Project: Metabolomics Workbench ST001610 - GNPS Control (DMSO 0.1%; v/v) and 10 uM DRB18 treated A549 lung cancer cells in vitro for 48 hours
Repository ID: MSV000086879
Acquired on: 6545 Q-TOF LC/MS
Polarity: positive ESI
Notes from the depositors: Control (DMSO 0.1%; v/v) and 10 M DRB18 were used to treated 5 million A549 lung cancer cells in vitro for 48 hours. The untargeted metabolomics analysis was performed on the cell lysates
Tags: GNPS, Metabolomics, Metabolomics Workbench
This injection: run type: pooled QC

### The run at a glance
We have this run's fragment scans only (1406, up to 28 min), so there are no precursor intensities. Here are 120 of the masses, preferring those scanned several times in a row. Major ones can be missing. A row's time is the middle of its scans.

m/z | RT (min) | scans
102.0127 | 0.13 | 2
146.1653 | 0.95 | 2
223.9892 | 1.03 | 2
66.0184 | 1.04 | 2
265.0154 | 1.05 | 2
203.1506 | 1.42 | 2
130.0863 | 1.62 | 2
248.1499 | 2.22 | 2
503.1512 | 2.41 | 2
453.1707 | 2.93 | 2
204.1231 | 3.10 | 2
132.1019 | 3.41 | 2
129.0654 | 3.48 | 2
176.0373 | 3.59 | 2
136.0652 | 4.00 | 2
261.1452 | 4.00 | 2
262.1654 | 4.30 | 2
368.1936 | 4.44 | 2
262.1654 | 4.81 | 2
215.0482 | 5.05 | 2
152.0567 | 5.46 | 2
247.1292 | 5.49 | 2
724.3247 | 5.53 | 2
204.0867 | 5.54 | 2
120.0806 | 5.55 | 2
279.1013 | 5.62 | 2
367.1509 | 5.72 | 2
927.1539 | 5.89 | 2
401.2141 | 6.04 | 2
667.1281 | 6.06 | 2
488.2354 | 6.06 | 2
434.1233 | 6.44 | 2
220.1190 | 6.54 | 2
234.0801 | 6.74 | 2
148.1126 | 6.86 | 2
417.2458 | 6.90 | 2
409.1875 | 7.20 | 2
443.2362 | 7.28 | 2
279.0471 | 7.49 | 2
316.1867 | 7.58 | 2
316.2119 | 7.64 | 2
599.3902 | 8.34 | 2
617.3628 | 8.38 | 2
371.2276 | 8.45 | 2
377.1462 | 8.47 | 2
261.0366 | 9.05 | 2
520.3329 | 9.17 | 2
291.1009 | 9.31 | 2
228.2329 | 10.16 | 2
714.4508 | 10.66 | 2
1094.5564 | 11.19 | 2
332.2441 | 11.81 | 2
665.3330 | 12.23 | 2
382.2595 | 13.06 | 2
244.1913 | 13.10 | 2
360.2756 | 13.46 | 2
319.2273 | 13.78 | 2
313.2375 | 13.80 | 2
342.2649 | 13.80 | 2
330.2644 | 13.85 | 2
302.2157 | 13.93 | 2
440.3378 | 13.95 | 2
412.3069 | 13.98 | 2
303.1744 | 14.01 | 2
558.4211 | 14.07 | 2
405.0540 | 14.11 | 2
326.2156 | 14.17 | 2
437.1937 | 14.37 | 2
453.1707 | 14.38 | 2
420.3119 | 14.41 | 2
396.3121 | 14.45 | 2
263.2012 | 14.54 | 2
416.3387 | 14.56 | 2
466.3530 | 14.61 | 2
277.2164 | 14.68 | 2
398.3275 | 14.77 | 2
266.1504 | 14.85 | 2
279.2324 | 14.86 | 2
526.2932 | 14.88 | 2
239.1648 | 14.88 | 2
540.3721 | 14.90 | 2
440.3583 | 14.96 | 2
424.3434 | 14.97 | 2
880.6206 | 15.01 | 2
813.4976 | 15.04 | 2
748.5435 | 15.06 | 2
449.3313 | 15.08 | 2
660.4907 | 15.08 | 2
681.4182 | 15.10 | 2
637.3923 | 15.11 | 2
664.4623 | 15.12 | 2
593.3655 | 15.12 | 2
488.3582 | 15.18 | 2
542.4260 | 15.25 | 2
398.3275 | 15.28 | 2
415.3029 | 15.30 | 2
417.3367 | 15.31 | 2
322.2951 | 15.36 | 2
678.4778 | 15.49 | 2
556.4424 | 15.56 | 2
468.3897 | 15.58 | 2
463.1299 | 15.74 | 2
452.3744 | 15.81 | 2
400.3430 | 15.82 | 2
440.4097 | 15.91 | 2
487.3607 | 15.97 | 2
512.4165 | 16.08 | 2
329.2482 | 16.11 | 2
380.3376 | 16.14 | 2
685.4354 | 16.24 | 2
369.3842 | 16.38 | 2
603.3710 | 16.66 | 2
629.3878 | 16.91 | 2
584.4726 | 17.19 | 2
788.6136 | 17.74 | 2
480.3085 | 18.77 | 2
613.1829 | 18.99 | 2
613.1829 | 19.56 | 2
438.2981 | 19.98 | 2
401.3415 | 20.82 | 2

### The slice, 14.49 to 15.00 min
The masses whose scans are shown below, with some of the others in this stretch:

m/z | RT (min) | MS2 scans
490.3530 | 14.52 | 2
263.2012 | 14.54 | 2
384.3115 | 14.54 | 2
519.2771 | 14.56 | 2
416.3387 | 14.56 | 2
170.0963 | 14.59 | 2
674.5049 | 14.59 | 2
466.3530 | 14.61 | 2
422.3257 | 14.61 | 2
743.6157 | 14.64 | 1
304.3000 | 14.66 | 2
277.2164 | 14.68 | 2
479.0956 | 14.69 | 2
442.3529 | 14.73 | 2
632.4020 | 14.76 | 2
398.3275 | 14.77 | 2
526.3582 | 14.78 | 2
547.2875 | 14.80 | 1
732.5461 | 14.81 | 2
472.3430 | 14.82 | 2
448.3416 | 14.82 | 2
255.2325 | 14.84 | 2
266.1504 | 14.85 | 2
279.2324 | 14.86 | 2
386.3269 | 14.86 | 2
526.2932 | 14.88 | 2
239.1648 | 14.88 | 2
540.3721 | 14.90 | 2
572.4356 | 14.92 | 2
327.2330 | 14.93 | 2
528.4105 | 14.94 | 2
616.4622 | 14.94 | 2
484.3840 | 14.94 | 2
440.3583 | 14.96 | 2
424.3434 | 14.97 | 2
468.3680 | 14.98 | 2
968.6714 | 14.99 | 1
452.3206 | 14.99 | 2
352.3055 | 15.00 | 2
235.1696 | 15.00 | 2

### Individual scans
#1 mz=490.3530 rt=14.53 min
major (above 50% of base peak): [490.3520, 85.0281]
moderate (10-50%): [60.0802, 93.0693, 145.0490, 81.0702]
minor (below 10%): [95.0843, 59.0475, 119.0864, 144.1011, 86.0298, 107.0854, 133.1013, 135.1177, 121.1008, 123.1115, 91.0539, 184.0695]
A weak lead: CAR 22:5;O, C29H47NO5, [M+H]+.
Peaks:
- 60.0802 C3H10N+
- 81.0702 C6H9+
- 85.0281 C4H5O2+
- 91.0539 C7H7+
- 93.0693 C7H9+
- 107.0854 C8H11+
- 119.0864 C9H11+
- 121.1008 C9H13+
- 133.1013 C10H13+
- 144.1011 C7H14NO2+
- 145.0490 C6H9O4+
- 490.3520 precursor

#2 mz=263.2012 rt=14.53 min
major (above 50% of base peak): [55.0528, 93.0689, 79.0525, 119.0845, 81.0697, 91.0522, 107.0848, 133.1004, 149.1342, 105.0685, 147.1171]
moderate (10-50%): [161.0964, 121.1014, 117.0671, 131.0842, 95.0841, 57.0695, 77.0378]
Best ion formula, uncertain: C17H27O2+. The call may need more than this one scan.

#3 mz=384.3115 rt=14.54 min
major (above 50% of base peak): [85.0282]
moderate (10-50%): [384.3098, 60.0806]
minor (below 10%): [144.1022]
Ranked ion formulas (unconfirmed): C22H42NO4+, score 0.76. If right, neutral C22H41NO4, [M+H]+. Under C22H42NO4+: assigned product ions: 144.1022 C7H14NO2+, 85.0282 C4H5O2+, 60.0806 C3H10N+.

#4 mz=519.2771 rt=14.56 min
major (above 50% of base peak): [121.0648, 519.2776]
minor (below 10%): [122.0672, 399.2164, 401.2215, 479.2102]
Best ion formula, uncertain: C30H36FN4O3+.
Peaks:
- 399.2164 C25H27N4O+
- 519.2776 precursor

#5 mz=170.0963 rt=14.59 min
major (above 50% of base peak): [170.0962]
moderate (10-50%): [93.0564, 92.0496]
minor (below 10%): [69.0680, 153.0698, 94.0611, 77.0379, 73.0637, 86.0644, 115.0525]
The ion is C12H12N+. Likely class: Benzene and substituted derivatives.
Peaks:
- 77.0379 C6H5+
- 92.0496 C6H6N+
- 93.0564 C6H7N+•
- 153.0698 C12H9+
- 170.0962 precursor

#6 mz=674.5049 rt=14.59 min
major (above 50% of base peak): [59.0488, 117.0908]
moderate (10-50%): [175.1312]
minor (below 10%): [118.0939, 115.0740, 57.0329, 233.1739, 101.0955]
Best structure, with high confidence: PPG (11), CC(O)COC(C)COC(C)COC(C)COC(C)COC(C)COC(C)COC(C)COC(C)COC(C)COC(C)CO (C33H68O12, [M+NH4]+). Likely class: Organooxygen compounds.
Peaks:
- 57.0329 C3H5O+
- 59.0488 C3H7O+
- 101.0955 C6H13O+
- 117.0908 C6H13O2+
- 233.1739 C12H25O4+
Ranked candidates for C33H68O12 [M+NH4]+:
- PPG (11), CC(O)COC(C)COC(C)COC(C)COC(C)COC(C)COC(C)COC(C)COC(C)COC(C)COC(C)CO: 94%
- other: 6%

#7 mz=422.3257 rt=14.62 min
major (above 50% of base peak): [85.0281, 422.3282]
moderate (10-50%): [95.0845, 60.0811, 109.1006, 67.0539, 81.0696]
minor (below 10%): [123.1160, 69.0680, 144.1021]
CAR 18:3, C25H43NO4, [M+H]+; acylcarnitine by its class-specific fragments.
Peaks:
- 60.0811 C3H10N+
- 67.0539 C5H7+
- 81.0696 C6H9+
- 85.0281 C4H5O2+
- 95.0845 C7H11+
- 109.1006 C8H13+
- 123.1160 C9H15+
- 144.1021 C7H14NO2+
- 422.3282 precursor

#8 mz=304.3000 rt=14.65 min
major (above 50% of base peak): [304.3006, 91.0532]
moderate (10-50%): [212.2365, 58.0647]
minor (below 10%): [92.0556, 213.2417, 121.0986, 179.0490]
Best ion formula, uncertain: C21H38N+. The call may need more than this one scan.
Peaks:
- 58.0647 C3H8N+
- 91.0532 C7H7+
- 212.2365 C14H30N+
- 304.3006 precursor
Ranked candidates for C21H38N [M]+:
- Benzododecinium, CCCCCCCCCCCC[N+](C)(C)Cc1ccccc1: 54%
- other: 46%

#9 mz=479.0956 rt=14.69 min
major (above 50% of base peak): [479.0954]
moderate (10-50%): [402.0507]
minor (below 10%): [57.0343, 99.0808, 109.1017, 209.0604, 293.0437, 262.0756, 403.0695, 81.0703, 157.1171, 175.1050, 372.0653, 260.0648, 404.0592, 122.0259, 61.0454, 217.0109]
Fragments with one fitting formula: 109.1017 C8H13+, 99.0808 C6H11O+, 81.0703 C6H9+.

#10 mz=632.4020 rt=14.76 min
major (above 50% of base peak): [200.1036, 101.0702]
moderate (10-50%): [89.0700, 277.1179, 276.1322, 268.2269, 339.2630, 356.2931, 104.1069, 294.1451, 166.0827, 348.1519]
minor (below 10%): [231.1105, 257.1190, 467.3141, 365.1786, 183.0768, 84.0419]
[M+H]+ of C33H53N5O7; probably CCCCCCCCCCCCCC(=O)NCC(=O)NC(C)C(=O)NC(CCC(N)=O)C(=O)NC(Cc1ccccc1)C(=O)O or a near isomer.
Peaks:
- 89.0700 C3H9N2O+
- 101.0702 C4H9N2O+
- 104.1069 C5H14NO+
- 166.0827 C4H12N3O4+
- 183.0768 C8H11N2O3+
- 200.1036 C8H14N3O3+
- 268.2269 C16H30NO2+
- 277.1179 C14H17N2O4+
- 294.1451 C14H20N3O4+
- 339.2630 C19H35N2O3+
- 348.1519 C12H22N5O7+
- 467.3141 C30H43O4+

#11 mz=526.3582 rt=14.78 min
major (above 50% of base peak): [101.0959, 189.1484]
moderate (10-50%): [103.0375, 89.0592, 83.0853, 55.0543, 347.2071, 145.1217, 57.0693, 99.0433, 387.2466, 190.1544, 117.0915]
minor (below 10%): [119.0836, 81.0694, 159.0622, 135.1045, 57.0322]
Ion C25H52NO10+, likely [M+NH4]+ of C25H48O10; structure open.
Peaks:
- 55.0543 C4H7+
- 57.0693 C4H9+
- 81.0694 C6H9+
- 83.0853 C6H11+
- 89.0592 C4H9O2+
- 99.0433 C5H7O2+
- 101.0959 C6H13O+
- 117.0915 C6H13O2+
- 145.1217 C8H17O2+
- 189.1484 C10H21O3+
Ranked candidates for C25H48O10 [M+NH4]+:
- bis[2-[2-(2-butoxyethoxy)ethoxy]ethyl] pentanedioate, CCCCOCCOCCOCCOC(=O)CCCC(=O)OCCOCCOCCOCCCC: 34%
- CCCCOCCOCCOCCOC(=O)CCC(CCOCCOCCOCCCC)C(=O)O: 3%
- other: 63%

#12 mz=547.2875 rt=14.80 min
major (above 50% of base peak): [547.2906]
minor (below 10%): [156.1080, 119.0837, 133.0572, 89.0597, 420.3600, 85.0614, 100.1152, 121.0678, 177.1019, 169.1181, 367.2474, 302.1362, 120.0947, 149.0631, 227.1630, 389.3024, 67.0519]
Appears at about the same time as scan 11, and the two masses fit one molecule, C25H48O10, as [M+NH4]+ there and [M+K]+ here. So this ion is probably C25H48KO10+.

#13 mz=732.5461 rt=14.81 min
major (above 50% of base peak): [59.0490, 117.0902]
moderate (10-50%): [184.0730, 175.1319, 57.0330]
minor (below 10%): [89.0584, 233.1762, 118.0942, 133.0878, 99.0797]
Best structure, with high confidence: PPG (12), CC(O)COC(C)COC(C)COC(C)COC(C)COC(C)COC(C)COC(C)COC(C)COC(C)COC(C)COC(C)CO (C36H74O13, [M+NH4]+). Likely class: Organooxygen compounds.
Peaks:
- 57.0330 C3H5O+
- 59.0490 C3H7O+
- 99.0797 C6H11O+
- 117.0902 C6H13O2+
- 175.1319 C9H19O3+
Ranked candidates for C36H74O13 [M+NH4]+:
- PPG (12), CC(O)COC(C)COC(C)COC(C)COC(C)COC(C)COC(C)COC(C)COC(C)COC(C)COC(C)COC(C)CO: 92%
- other: 8%

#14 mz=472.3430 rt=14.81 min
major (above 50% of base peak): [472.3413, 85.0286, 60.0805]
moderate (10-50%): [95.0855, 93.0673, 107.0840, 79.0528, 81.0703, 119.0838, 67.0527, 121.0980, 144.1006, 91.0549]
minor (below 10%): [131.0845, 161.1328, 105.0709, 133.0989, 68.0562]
Fragments with one fitting formula: 161.1328 C12H17+, 95.0855 C7H11+, 85.0286 C4H5O2+, 81.0703 C6H9+, 60.0805 C3H10N+. Commonly read as 85.0286 (the acylcarnitine marker), though other structures fit. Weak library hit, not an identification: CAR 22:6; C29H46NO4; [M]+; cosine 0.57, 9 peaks.

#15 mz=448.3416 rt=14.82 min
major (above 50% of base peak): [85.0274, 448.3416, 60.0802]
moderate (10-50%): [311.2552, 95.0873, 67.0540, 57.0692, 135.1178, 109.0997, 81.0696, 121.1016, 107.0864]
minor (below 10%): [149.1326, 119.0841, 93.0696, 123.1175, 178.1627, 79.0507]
Lipid: CAR 20:4 (C27H45NO4, [M+H]+).
Peaks:
- 57.0692 C4H9+
- 60.0802 C3H10N+
- 67.0540 C5H7+
- 81.0696 C6H9+
- 85.0274 C4H5O2+
- 93.0696 C7H9+
- 107.0864 C8H11+
- 121.1016 C9H13+
- 123.1175 C9H15+
- 149.1326 C11H17+
- 448.3416 precursor

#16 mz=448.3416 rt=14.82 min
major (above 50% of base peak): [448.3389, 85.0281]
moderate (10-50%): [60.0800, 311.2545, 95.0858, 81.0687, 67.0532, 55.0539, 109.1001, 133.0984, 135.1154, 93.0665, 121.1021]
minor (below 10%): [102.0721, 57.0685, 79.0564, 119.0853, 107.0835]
Fragments with one fitting formula: 119.0853 C9H11+, 95.0858 C7H11+, 85.0281 C4H5O2+, 60.0800 C3H10N+, 55.0539 C4H7+. Commonly read as 85.0281 (the acylcarnitine marker), though other structures fit.

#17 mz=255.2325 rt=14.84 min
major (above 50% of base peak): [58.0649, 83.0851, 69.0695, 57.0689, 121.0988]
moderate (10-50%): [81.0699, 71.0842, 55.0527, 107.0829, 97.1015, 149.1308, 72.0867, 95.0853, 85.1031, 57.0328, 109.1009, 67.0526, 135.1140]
The ion is C16H31O2+. A better scan would help confirm this. Some main peaks are unassigned, so the spectrum may be mixed.

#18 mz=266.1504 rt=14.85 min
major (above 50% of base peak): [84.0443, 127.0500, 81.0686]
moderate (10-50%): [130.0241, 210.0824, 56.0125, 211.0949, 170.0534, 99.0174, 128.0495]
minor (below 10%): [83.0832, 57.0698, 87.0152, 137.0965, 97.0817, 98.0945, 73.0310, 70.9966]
Ion C13H20N3O3+, likely [M+H]+ of C13H19N3O3; structure open.
Peaks:
- 56.0125 C2H2NO+
- 57.0698 C4H9+
- 84.0443 C4H6NO+
- 127.0500 C5H7N2O2+
- 128.0495 C9H6N+
- 130.0241 C3H4N3O3+
- 137.0965 C9H13O+
- 211.0949 C9H13N3O3+•
Ranked candidates for C13H19N3O3 [M+H]+:
- C=CCn1c(=O)n(CC=C)c(=O)n(C(C)(C)C)c1=O (in silico): 10%
- 1-butyl-3,5-bis(prop-2-enyl)-1,3,5-triazinane-2,4,6-trione, C=CCn1c(=O)n(CC=C)c(=O)n(CCCC)c1=O: 4%
- other: 86%

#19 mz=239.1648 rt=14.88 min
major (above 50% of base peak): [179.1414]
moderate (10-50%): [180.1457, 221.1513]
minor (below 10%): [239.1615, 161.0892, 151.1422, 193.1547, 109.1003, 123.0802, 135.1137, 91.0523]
Ion C14H23O3+, likely [M+H]+ of C14H22O3; structure open.

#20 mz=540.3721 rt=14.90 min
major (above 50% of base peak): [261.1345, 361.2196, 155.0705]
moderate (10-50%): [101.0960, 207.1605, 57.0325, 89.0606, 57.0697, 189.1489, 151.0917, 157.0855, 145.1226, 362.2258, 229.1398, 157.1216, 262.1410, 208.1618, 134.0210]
Ion C26H54NO10+, likely [M+NH4]+ of C26H50O10; structure open.
Peaks:
- 57.0325 C3H5O+
- 57.0697 C4H9+
- 89.0606 C4H9O2+
- 101.0960 C6H13O+
- 145.1226 C8H17O2+
- 155.0705 C8H11O3+
- 157.0855 C8H13O3+
- 157.1216 C9H17O2+
- 189.1489 C10H21O3+
Ranked candidates for C26H50O10 [M+NH4]+:
- bis[2-[2-(2-butoxyethoxy)ethoxy]ethyl] hexanedioate, CCCCOCCOCCOCCOC(=O)CCCCC(=O)OCCOCCOCCOCCCC: 47%
- other: 53%

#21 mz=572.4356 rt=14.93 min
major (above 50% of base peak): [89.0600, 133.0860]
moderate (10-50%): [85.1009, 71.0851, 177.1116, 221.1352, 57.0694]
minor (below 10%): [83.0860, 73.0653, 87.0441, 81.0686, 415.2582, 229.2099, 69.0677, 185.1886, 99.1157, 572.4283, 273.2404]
Tentatively CCCCCCCCCCOCCOCCOCCOCCOCCOCCOCCOCCOCCO or a related isomer (C28H58O10, [M+NH4]+). Likely class: Organooxygen compounds.
Peaks:
- 57.0694 C4H9+
- 71.0851 C5H11+
- 73.0653 C4H9O+
- 83.0860 C6H11+
- 85.1009 C6H13+
- 87.0441 C4H7O2+
- 89.0600 C4H9O2+
- 133.0860 C6H13O3+
- 177.1116 C8H17O4+

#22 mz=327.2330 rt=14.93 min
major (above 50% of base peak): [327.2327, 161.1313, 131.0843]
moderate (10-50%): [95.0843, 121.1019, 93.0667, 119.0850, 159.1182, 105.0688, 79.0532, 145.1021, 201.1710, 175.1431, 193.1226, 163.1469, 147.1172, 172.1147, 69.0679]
Best ion formula, uncertain: C22H31O2+.

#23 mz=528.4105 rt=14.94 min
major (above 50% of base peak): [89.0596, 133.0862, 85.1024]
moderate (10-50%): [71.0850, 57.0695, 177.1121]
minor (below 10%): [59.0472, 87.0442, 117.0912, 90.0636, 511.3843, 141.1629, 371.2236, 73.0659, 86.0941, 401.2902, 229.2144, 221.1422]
Tentatively CCCCCCCCCCOCCOCCOCCOCCOCCOCCOCCOCCO or a related isomer (C26H54O9, [M+NH4]+). Likely class: Organooxygen compounds.
Peaks:
- 57.0695 C4H9+
- 71.0850 C5H11+
- 87.0442 C4H7O2+
- 89.0596 C4H9O2+
- 117.0912 C6H13O2+
- 133.0862 C6H13O3+
- 141.1629 C10H21+
- 177.1121 C8H17O4+
- 511.3843 C26H55O9+

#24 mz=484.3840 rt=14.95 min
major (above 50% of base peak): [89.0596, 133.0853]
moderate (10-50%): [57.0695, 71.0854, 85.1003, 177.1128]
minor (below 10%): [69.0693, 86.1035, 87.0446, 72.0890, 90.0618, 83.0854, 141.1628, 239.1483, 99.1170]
Tentatively CCCCCCCCCCOCCOCCOCCOCCOCCOCCOCCO or a related isomer (C24H50O8, [M+NH4]+). Likely class: Organooxygen compounds.
Peaks:
- 57.0695 C4H9+
- 69.0693 C5H9+
- 71.0854 C5H11+
- 83.0854 C6H11+
- 85.1003 C6H13+
- 87.0446 C4H7O2+
- 89.0596 C4H9O2+
- 99.1170 C7H15+
- 133.0853 C6H13O3+
- 141.1628 C10H21+
- 177.1128 C8H17O4+
- 239.1483 C10H23O6+

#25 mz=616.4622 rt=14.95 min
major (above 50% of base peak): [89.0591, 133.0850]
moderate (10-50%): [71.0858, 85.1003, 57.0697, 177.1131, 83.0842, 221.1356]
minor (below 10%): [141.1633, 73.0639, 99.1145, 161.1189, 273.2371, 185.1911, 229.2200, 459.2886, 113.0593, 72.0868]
Ion C30H66NO11+, likely [M+NH4]+ of C30H62O11; structure open. Likely class: Organooxygen compounds.
Peaks:
- 57.0697 C4H9+
- 71.0858 C5H11+
- 73.0639 C4H9O+
- 85.1003 C6H13+
- 89.0591 C4H9O2+
- 113.0593 C6H9O2+
- 133.0850 C6H13O3+
- 141.1633 C10H21+
Ranked candidates for C30H62O11 [M+NH4]+:
- CCCCCCCCCCOCCOCCOCCOCCOCCOCCOCCOCCOCCOCCO: 46%
- other: 54%

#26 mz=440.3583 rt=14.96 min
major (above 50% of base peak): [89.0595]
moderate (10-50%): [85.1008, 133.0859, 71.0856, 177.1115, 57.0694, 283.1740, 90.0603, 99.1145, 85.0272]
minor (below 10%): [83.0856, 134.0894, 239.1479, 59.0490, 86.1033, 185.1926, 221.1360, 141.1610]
Tentatively CCCCCCCCCCOCCOCCOCCOCCOCCOCCO or a related isomer (C22H46O7, [M+NH4]+). Likely class: Organooxygen compounds.
Peaks:
- 57.0694 C4H9+
- 59.0490 C3H7O+
- 71.0856 C5H11+
- 83.0856 C6H11+
- 85.1008 C6H13+
- 89.0595 C4H9O2+
- 133.0859 C6H13O3+
- 177.1115 C8H17O4+
- 239.1479 C10H23O6+
- 283.1740 C12H27O7+

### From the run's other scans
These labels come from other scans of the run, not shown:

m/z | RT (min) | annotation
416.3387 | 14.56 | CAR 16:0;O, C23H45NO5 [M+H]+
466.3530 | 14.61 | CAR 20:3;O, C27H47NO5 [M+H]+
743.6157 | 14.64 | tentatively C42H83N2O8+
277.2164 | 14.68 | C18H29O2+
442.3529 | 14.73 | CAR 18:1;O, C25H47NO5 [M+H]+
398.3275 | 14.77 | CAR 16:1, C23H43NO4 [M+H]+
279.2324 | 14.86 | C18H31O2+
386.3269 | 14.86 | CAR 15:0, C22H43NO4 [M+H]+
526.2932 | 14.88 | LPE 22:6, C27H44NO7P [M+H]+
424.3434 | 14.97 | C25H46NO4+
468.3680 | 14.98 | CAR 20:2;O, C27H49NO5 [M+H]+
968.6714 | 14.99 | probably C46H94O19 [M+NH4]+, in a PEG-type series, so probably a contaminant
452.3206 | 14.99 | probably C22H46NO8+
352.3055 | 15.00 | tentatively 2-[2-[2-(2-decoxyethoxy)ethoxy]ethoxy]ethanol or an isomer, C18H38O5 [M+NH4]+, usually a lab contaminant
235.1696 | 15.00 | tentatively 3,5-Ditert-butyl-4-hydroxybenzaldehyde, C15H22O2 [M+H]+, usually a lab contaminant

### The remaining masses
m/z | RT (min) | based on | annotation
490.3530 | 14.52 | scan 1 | tentatively CAR 22:5;O, C29H47NO5 [M+H]+
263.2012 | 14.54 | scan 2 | tentatively C17H27O2+
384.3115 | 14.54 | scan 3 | unknown
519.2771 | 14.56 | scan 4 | tentatively C30H36FN4O3+
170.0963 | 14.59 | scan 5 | C12H12N+
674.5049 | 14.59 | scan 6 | PPG (11), C33H68O12 [M+NH4]+, usually a lab contaminant
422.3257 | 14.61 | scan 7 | CAR 18:3, C25H43NO4 [M+H]+
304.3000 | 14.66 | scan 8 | tentatively C21H38N+
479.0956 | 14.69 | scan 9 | unknown
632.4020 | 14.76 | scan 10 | likely CCCCCCCCCCCCCC(=O)NCC(=O)NC(C)C(=O)NC(CCC(N)=O)C(=O)NC(Cc1ccccc1)C(=O)O or an isomer, C33H53N5O7 [M+H]+
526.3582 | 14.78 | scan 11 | probably C25H48O10 [M+NH4]+
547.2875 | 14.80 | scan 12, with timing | probably [M+K]+ of the molecule that gives 526.3582 (C25H48O10)
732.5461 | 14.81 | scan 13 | PPG (12), C36H74O13 [M+NH4]+, usually a lab contaminant
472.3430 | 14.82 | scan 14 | unknown
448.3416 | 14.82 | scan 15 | CAR 20:4, C27H45NO4 [M+H]+
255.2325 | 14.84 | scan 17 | probably C16H31O2+ (the spectrum may be mixed)
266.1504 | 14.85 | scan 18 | probably C13H19N3O3 [M+H]+
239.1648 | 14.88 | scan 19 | probably C14H22O3 [M+H]+
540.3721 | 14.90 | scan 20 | probably C26H50O10 [M+NH4]+
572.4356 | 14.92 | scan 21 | tentatively CCCCCCCCCCOCCOCCOCCOCCOCCOCCOCCOCCOCCO or an isomer, C28H58O10 [M+NH4]+, usually a lab contaminant
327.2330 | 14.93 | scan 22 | tentatively C22H31O2+
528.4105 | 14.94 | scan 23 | tentatively CCCCCCCCCCOCCOCCOCCOCCOCCOCCOCCOCCO or an isomer, C26H54O9 [M+NH4]+, usually a lab contaminant
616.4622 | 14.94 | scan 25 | probably C30H62O11 [M+NH4]+, in a PEG-type series, so probably a contaminant
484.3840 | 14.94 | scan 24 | tentatively CCCCCCCCCCOCCOCCOCCOCCOCCOCCOCCO or an isomer, C24H50O8 [M+NH4]+, usually a lab contaminant
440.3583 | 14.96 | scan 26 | tentatively CCCCCCCCCCOCCOCCOCCOCCOCCOCCO or an isomer, C22H46O7 [M+NH4]+, usually a lab contaminant

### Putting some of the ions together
- At 14.78 min, 2 masses probably come from one molecule, C25H48O10: 526.3582 [M+NH4]+ and 547.2875 [M+K]+.